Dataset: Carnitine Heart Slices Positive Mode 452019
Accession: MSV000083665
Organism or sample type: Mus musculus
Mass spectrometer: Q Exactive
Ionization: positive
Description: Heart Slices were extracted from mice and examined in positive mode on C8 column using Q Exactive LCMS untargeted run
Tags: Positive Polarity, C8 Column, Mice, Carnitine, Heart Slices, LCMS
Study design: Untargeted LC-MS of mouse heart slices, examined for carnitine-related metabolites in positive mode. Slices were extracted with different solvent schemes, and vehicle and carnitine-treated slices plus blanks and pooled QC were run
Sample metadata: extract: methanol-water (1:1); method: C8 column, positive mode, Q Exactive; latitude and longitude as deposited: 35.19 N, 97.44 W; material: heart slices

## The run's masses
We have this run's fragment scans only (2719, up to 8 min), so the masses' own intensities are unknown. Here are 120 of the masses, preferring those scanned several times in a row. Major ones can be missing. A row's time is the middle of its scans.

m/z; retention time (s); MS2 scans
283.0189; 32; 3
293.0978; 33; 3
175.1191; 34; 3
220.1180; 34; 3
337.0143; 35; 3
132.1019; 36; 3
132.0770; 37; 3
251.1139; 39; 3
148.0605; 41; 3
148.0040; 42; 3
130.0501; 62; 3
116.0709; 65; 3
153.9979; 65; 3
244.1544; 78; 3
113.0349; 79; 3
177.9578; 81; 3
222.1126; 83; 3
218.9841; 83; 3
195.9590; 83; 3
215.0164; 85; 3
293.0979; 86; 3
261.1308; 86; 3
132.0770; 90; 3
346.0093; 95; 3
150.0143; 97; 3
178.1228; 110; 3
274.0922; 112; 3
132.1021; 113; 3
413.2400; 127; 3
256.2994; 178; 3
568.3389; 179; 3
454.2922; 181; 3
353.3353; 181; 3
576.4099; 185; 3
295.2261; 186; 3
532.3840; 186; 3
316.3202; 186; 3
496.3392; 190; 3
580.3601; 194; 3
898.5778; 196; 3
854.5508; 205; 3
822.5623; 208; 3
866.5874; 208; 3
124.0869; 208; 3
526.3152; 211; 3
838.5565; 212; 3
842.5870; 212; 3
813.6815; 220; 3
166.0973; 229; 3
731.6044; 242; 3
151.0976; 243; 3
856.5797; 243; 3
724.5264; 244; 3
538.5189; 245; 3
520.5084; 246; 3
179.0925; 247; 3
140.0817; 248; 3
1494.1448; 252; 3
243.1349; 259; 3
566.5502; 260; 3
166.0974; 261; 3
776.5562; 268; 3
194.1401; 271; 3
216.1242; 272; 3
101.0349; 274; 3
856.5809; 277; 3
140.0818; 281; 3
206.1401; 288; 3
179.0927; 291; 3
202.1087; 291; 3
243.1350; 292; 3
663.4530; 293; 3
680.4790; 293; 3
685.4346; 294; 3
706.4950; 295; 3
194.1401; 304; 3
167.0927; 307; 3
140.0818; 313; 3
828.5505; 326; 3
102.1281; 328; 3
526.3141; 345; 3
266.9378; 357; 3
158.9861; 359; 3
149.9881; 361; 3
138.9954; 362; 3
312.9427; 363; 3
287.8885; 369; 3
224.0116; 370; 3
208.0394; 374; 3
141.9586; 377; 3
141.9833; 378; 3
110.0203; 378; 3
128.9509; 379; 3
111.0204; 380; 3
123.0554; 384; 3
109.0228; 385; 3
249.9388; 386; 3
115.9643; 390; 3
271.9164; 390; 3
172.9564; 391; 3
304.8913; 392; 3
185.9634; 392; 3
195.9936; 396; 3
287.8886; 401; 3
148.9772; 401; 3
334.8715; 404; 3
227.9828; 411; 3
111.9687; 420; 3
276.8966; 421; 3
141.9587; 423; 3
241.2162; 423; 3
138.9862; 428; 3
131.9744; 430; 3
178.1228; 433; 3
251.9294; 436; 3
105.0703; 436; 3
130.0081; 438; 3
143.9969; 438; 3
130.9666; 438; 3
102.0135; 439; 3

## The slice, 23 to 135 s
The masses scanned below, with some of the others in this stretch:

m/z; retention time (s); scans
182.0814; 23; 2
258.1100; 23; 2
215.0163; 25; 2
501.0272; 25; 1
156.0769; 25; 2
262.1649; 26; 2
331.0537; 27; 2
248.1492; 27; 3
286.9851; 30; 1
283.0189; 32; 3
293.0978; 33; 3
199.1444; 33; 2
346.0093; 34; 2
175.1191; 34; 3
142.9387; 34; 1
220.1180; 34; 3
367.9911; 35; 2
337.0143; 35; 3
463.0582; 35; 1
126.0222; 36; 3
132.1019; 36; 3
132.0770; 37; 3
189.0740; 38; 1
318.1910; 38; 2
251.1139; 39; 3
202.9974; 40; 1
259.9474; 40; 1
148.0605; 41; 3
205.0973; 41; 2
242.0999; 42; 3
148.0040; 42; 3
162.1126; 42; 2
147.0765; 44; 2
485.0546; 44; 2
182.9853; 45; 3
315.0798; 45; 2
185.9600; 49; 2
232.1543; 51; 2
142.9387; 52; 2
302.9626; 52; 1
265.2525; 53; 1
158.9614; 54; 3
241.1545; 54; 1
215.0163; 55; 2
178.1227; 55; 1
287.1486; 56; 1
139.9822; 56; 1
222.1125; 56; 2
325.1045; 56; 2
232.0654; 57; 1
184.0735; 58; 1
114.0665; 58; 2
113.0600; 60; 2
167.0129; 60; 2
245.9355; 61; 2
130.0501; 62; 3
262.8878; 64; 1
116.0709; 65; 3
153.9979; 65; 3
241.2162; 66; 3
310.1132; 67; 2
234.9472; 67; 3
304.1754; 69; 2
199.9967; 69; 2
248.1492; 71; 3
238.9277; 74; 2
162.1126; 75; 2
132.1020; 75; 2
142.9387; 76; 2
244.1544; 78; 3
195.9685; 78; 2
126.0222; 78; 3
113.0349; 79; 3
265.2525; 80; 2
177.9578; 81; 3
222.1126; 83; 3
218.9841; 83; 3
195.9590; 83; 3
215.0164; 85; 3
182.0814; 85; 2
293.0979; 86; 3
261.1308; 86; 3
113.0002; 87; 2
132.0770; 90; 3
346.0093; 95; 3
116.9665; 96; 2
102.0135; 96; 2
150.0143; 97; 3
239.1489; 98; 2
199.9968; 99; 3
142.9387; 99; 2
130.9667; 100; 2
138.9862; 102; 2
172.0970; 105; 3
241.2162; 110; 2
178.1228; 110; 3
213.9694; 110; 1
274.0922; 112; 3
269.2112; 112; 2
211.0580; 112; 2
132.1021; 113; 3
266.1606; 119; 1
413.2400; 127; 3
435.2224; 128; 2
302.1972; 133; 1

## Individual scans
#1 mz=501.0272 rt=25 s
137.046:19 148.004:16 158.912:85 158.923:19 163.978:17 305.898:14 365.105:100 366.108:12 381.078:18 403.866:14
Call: No confident formula. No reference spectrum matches.

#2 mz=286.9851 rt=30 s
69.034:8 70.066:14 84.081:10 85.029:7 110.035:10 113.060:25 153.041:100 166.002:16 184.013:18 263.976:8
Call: Low-mass fragments fit 85.029 C4H5O2+, 84.081 C5H10N+, 70.066 C4H8N+, 69.034 C4H5O+. No confident formula. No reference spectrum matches.

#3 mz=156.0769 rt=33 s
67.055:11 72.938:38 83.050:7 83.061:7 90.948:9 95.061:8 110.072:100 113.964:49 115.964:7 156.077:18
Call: histidine, NC(Cc1c[nH]cn1)C(=O)O; C6H9N3O2, [M+H]+. No standard was run. Class: Carboxylic acids and derivatives.
Candidates for C6H9N3O2 [M+H]+, with the chance of each: histidine, NC(Cc1c[nH]cn1)C(=O)O: 0.91 | something else: 0.09
Annotated peaks: 156.077 precursor | 110.072 C5H8N3+ histidine immonium | 95.061 C5H7N2+ loss of CH3NO2 | 83.061 C4H7N2+ (*Cc1c[nH]cn1) | 83.050 C5H7O+ loss of CH3N3O | 67.055 C5H7+ loss of CH3N3O2

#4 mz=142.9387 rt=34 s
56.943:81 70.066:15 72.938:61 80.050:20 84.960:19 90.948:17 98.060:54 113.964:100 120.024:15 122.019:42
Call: Likely inorganic or metal-containing ion.

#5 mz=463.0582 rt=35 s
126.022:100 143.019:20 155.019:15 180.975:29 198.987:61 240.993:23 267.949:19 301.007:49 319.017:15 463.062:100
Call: Mass differences fit C6H10O5 to 301.007. Tentative formulas, best first: C15H19N4O9S2+, score 0.37. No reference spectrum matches.

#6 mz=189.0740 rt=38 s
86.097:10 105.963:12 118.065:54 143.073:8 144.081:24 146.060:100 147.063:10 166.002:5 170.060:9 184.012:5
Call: Composition C11H10NO2+; not identified further. What was isolated is the M+1 isotope of that ion.

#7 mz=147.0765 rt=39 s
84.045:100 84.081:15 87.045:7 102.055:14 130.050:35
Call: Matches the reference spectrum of Glutamine. Formula C5H10N2O3, ion [M+H]+, structure N=C(O)CCC(N)C(=O)O.
Annotated peaks: 130.050 C5H8NO3+ loss of NH3 | 102.055 C4H8NO2+ loss of CH3NO | 84.045 C4H6NO+ loss of CH5NO2

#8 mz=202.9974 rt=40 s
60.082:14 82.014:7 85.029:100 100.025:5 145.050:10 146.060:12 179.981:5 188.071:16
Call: No confident formula. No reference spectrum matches.

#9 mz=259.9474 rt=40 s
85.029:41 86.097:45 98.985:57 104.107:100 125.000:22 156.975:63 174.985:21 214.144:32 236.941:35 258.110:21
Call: No confident formula. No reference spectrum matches.

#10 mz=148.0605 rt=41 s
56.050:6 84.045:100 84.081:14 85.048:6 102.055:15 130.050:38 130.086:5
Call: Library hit: glutamic acid; C5H9NO4; [M+H]+; NC(CCC(=O)O)C(=O)O. (Organic acids and derivatives / Carboxylic acids and derivatives).
Annotated peaks: 130.050 C5H8NO3+ loss of H2O | 102.055 C4H8NO2+ loss of CH2O2 | 84.045 C4H6NO+ loss of CH2O2 + H2O | 56.050 C3H6N+ loss of C2H4O4

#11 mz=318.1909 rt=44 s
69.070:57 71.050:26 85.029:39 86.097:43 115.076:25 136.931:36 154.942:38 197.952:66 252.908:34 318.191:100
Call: Lipid: CAR 8:1;O2 (C15H27NO6, [M+H]+). Only the carbons, unsaturation and extra oxygens of the chain are known.
Annotated peaks: 318.191 precursor | 115.076 C6H11O2+ | 86.097 C5H12N+ | 85.029 C4H5O2+ | 71.050 C4H7O+ | 69.070 C5H9+

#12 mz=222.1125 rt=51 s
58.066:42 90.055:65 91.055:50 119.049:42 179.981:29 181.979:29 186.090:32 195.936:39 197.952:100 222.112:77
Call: Ion formula probably C12H16NO3+. This scan alone may not settle the call.

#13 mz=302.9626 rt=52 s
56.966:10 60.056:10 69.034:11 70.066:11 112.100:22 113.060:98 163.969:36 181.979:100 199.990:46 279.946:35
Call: Low-mass fragments fit 70.066 C4H8N+, 69.034 C4H5O+. No confident formula. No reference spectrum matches.

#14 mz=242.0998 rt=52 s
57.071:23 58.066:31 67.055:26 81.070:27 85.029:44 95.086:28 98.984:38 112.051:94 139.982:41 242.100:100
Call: Ion formula probably C9H17NNaO5+. This scan alone may not settle the call.
Candidates for C9H17NO5 [M+Na]+, with the chance of each: pantothenic acid, CC(C)(CO)C(O)C(=O)NCCC(=O)O: 0.15 | something else: 0.85
Annotated peaks: 242.100 precursor | 95.086 C7H11+ loss of C2H6NNaO5 | 85.029 C4H5O2+ loss of C5H12NNaO3 | 81.070 C6H9+ loss of C3H8NNaO5 | 67.055 C5H7+ loss of C4H10NNaO5 | 58.066 C3H8N+ loss of C6H9NaO5 | 57.071 C4H9+ loss of C5H8NNaO5

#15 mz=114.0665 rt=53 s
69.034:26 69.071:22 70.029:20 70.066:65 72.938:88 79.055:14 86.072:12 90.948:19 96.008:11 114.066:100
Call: Ion formula probably C4H8N3O+. This scan alone may not settle the call.

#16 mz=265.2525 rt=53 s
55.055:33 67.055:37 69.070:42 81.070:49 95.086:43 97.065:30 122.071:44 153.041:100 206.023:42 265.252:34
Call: Low-mass fragments fit 95.086 C7H11+, 81.070 C6H9+, 69.070 C5H9+, 67.055 C5H7+, 55.055 C4H7+. No confident formula. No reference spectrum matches.

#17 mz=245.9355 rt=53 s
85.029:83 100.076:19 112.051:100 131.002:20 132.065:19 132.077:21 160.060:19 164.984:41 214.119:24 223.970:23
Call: No confident formula. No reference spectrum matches.

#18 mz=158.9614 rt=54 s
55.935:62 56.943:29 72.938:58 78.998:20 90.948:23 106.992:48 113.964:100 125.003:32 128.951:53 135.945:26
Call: Likely salt cluster ion.

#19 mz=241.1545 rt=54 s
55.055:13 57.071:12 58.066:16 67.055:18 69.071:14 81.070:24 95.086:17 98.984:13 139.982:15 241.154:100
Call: Ion formula probably C12H21N2O3+. The call may need more than this one scan.
Annotated peaks: 241.154 precursor | 95.086 C7H11+ loss of C5H10N2O3 | 81.070 C6H9+ loss of C6H12N2O3 | 69.071 C5H9+ loss of C7H12N2O3 | 67.055 C5H7+ loss of C7H14N2O3 | 58.066 C3H8N+ loss of C9H13NO3 | 57.071 C4H9+ loss of C8H12N2O3 | 55.055 C4H7+ loss of C8H14N2O3

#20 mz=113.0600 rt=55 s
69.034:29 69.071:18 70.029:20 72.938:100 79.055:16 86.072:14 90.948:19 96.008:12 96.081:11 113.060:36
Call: Composition C6H9O2+; not identified further. May be an in-source fragment.

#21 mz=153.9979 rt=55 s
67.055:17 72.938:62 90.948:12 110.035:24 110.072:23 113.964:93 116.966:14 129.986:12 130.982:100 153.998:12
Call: Likely inorganic or metal-containing ion. This scan alone may not settle the call.

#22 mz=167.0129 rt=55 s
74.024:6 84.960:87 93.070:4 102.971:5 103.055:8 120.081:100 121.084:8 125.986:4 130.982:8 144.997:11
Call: Likely inorganic or metal-containing ion. This scan alone may not settle the call.

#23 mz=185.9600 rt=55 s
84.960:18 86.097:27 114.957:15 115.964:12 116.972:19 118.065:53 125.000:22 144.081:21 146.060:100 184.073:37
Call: No confident formula. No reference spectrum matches.

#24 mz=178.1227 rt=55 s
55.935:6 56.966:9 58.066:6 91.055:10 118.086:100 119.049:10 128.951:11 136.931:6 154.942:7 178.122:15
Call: Ion formula probably C11H16NO+. May be an in-source fragment. Some main peaks are unassigned, so the spectrum may be mixed.

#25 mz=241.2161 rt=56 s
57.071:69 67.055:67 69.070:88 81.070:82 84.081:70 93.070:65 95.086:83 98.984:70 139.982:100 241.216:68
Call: Low-mass fragments fit 95.086 C7H11+, 81.070 C6H9+, 69.070 C5H9+, 67.055 C5H7+, 57.071 C4H9+. No confident formula. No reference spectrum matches.

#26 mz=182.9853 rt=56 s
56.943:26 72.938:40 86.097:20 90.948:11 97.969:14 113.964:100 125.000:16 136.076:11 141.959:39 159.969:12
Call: Likely inorganic or metal-containing ion.

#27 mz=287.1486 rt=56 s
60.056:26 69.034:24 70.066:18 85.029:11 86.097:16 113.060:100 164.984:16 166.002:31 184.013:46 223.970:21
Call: Low-mass fragments fit 86.097 C5H12N+, 85.029 C4H5O2+, 70.066 C4H8N+, 69.034 C4H5O+. Possible markers: 86.097 (leucine or isoleucine immonium), 70.066 (proline immonium). No confident formula. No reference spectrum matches.

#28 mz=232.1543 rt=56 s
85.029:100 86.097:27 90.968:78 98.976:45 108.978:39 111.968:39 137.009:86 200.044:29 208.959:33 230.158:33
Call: Composition C11H22NO4+; not identified further. Some main peaks are unassigned, so the spectrum may be mixed.

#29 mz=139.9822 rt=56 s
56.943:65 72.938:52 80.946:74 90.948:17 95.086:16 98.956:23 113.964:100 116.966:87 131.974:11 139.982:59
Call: Likely inorganic or metal-containing ion.

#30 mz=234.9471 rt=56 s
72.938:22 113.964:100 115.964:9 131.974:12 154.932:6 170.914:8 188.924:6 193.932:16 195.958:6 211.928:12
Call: Likely inorganic or metal-containing ion.

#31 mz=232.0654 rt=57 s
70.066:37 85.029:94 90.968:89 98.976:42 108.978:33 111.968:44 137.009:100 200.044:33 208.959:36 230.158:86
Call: Low-mass fragments fit 85.029 C4H5O2+, 70.066 C4H8N+. Possible markers: 70.066 (proline immonium). No confident formula. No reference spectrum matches.

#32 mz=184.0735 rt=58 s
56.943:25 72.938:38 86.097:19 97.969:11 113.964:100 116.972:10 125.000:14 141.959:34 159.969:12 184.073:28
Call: Ion formula probably C5H15NO4P+. This scan alone may not settle the call. Some main peaks are unassigned, so the spectrum may be mixed.

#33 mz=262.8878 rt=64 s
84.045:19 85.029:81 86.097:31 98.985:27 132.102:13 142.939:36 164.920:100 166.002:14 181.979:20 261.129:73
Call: No confident formula. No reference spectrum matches.

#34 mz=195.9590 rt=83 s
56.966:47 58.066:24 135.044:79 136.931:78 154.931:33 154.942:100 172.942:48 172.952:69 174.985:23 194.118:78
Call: No confident formula. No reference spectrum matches.

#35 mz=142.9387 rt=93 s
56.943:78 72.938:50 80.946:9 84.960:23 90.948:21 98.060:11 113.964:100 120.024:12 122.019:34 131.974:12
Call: Likely inorganic or metal-containing ion.

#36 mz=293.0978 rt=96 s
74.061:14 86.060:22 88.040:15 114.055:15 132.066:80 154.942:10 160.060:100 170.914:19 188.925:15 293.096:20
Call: Likely EDTA, O=C(O)CN(CCN(CC(=O)O)CC(=O)O)CC(=O)O (C10H16N2O8, [M+H]+).
Candidates for C10H16N2O8 [M+H]+, with the chance of each: EDTA, O=C(O)CN(CCN(CC(=O)O)CC(=O)O)CC(=O)O: 0.90 | something else: 0.10
Annotated peaks: 293.096 precursor | 160.060 C6H10NO4+ (*CCN(CC(=O)O)CC(=O)O) | 132.066 C5H10NO3+ loss of C5H7NO5 | 114.055 C5H8NO2+ loss of C5H9NO6 | 88.040 C3H6NO2+ | 86.060 C4H8NO+ | 74.061 C3H8NO+

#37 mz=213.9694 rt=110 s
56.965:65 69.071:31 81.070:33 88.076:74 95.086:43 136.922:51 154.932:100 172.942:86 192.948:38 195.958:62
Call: No confident formula. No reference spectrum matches.

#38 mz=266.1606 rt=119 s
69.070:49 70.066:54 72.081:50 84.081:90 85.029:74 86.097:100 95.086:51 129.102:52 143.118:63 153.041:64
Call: Mass differences fit C6H12O6 to 86.097. Low-mass fragments fit 86.097 C5H12N+, 84.081 C5H10N+, 72.081 C4H10N+, 70.066 C4H8N+, 69.070 C5H9+. Possible markers: 86.097 (leucine or isoleucine immonium), 84.081 (lysine or pipecolate immonium), 70.066 (proline immonium). No confident formula. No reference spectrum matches.

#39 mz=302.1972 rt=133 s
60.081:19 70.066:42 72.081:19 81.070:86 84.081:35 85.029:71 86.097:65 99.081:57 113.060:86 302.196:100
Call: Level 3: CAR 8:1;O | C15H27NO5 | [M+H]+.
Annotated peaks: 302.196 precursor | 113.060 C6H9O2+ loss of C9H19NO3 | 99.081 C6H11O+ | 86.097 C5H12N+ | 85.029 C4H5O2+ | 84.081 C5H10N+ | 81.070 C6H9+ | 72.081 C4H10N+ | 70.066 C4H8N+ | 60.081 C3H10N+

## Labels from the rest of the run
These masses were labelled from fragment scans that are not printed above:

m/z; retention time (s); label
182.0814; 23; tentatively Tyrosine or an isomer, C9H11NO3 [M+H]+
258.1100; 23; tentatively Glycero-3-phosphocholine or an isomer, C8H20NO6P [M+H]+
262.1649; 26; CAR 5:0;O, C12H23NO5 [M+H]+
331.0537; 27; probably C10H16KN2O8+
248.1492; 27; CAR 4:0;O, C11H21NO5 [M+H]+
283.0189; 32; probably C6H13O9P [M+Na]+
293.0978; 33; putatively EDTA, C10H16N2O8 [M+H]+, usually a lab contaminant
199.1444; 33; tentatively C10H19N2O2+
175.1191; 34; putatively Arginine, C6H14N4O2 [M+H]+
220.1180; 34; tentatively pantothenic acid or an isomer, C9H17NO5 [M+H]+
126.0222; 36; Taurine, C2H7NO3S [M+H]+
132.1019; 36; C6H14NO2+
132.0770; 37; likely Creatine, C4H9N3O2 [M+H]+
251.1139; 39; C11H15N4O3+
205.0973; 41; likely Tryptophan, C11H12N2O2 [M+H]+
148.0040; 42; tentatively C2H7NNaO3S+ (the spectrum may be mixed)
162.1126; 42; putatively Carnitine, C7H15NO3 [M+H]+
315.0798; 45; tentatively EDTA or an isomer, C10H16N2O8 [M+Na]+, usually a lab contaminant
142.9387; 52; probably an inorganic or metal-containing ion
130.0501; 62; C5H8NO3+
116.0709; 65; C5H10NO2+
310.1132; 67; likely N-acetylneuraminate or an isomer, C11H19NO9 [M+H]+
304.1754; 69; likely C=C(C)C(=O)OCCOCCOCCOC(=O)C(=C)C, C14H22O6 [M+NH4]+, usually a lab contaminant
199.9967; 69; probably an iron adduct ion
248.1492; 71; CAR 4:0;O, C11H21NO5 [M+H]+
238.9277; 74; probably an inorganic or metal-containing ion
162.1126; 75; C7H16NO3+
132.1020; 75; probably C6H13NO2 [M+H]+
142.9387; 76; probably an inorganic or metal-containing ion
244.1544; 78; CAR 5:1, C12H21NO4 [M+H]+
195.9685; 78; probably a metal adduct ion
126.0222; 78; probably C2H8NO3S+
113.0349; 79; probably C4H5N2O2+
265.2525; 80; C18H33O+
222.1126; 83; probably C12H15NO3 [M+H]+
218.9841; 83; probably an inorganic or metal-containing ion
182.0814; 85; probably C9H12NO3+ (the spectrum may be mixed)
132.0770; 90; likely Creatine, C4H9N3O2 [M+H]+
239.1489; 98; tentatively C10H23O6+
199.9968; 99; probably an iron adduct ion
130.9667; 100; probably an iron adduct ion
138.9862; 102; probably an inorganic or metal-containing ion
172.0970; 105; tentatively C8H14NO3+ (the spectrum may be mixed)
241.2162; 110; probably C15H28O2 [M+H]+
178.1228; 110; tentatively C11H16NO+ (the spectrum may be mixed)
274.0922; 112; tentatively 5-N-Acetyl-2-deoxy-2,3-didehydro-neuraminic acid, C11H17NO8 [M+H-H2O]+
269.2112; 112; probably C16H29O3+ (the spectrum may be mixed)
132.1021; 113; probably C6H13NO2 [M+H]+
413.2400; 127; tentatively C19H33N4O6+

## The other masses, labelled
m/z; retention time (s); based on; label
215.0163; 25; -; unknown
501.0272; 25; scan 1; unknown
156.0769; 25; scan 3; histidine, C6H9N3O2 [M+H]+
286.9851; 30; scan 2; unknown
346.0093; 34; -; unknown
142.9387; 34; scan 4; probably an inorganic or metal-containing ion
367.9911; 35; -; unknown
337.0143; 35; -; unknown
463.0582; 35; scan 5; unknown
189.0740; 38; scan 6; perhaps an isotope peak of C11H10NO2+
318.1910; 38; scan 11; CAR 8:1;O2, C15H27NO6 [M+H]+
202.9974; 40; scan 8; unknown
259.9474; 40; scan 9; unknown
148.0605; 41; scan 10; putatively glutamic acid, C5H9NO4 [M+H]+
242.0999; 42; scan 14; tentatively C9H17NNaO5+
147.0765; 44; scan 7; putatively Glutamine, C5H10N2O3 [M+H]+
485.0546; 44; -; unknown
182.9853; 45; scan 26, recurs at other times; probably an inorganic or metal-containing ion (perhaps background, or a peak's tail)
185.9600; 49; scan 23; unknown
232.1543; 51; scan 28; probably C11H22NO4+ (the spectrum may be mixed)
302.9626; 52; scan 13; unknown
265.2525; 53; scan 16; unknown
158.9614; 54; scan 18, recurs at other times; probably a salt cluster ion (perhaps background, or a peak's tail)
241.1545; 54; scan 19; tentatively C12H21N2O3+
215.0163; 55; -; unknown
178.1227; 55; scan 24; tentatively C11H16NO+ (the spectrum may be mixed)
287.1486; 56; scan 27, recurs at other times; unknown (perhaps background, or a peak's tail)
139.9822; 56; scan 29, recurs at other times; probably an inorganic or metal-containing ion (perhaps background, or a peak's tail)
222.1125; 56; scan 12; tentatively C12H16NO3+
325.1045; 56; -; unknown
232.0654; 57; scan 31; unknown
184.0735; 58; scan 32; tentatively C5H15NO4P+ (the spectrum may be mixed)
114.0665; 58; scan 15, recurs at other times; tentatively C4H8N3O+ (perhaps background, or a peak's tail)
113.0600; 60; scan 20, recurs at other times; probably C6H9O2+ (perhaps background, or a peak's tail)
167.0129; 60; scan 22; probably an inorganic or metal-containing ion
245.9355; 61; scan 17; unknown
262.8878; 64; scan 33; unknown
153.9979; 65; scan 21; probably an inorganic or metal-containing ion
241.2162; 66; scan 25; unknown
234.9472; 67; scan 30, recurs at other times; probably an inorganic or metal-containing ion (perhaps background, or a peak's tail)
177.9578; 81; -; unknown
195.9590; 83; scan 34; unknown
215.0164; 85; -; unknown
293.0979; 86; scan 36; likely EDTA, C10H16N2O8 [M+H]+, usually a lab contaminant
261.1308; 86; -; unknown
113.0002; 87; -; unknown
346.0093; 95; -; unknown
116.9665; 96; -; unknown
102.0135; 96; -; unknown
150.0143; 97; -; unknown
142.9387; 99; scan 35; probably an inorganic or metal-containing ion
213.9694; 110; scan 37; unknown
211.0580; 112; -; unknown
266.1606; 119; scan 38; unknown
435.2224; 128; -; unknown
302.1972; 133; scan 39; CAR 8:1;O, C15H27NO5 [M+H]+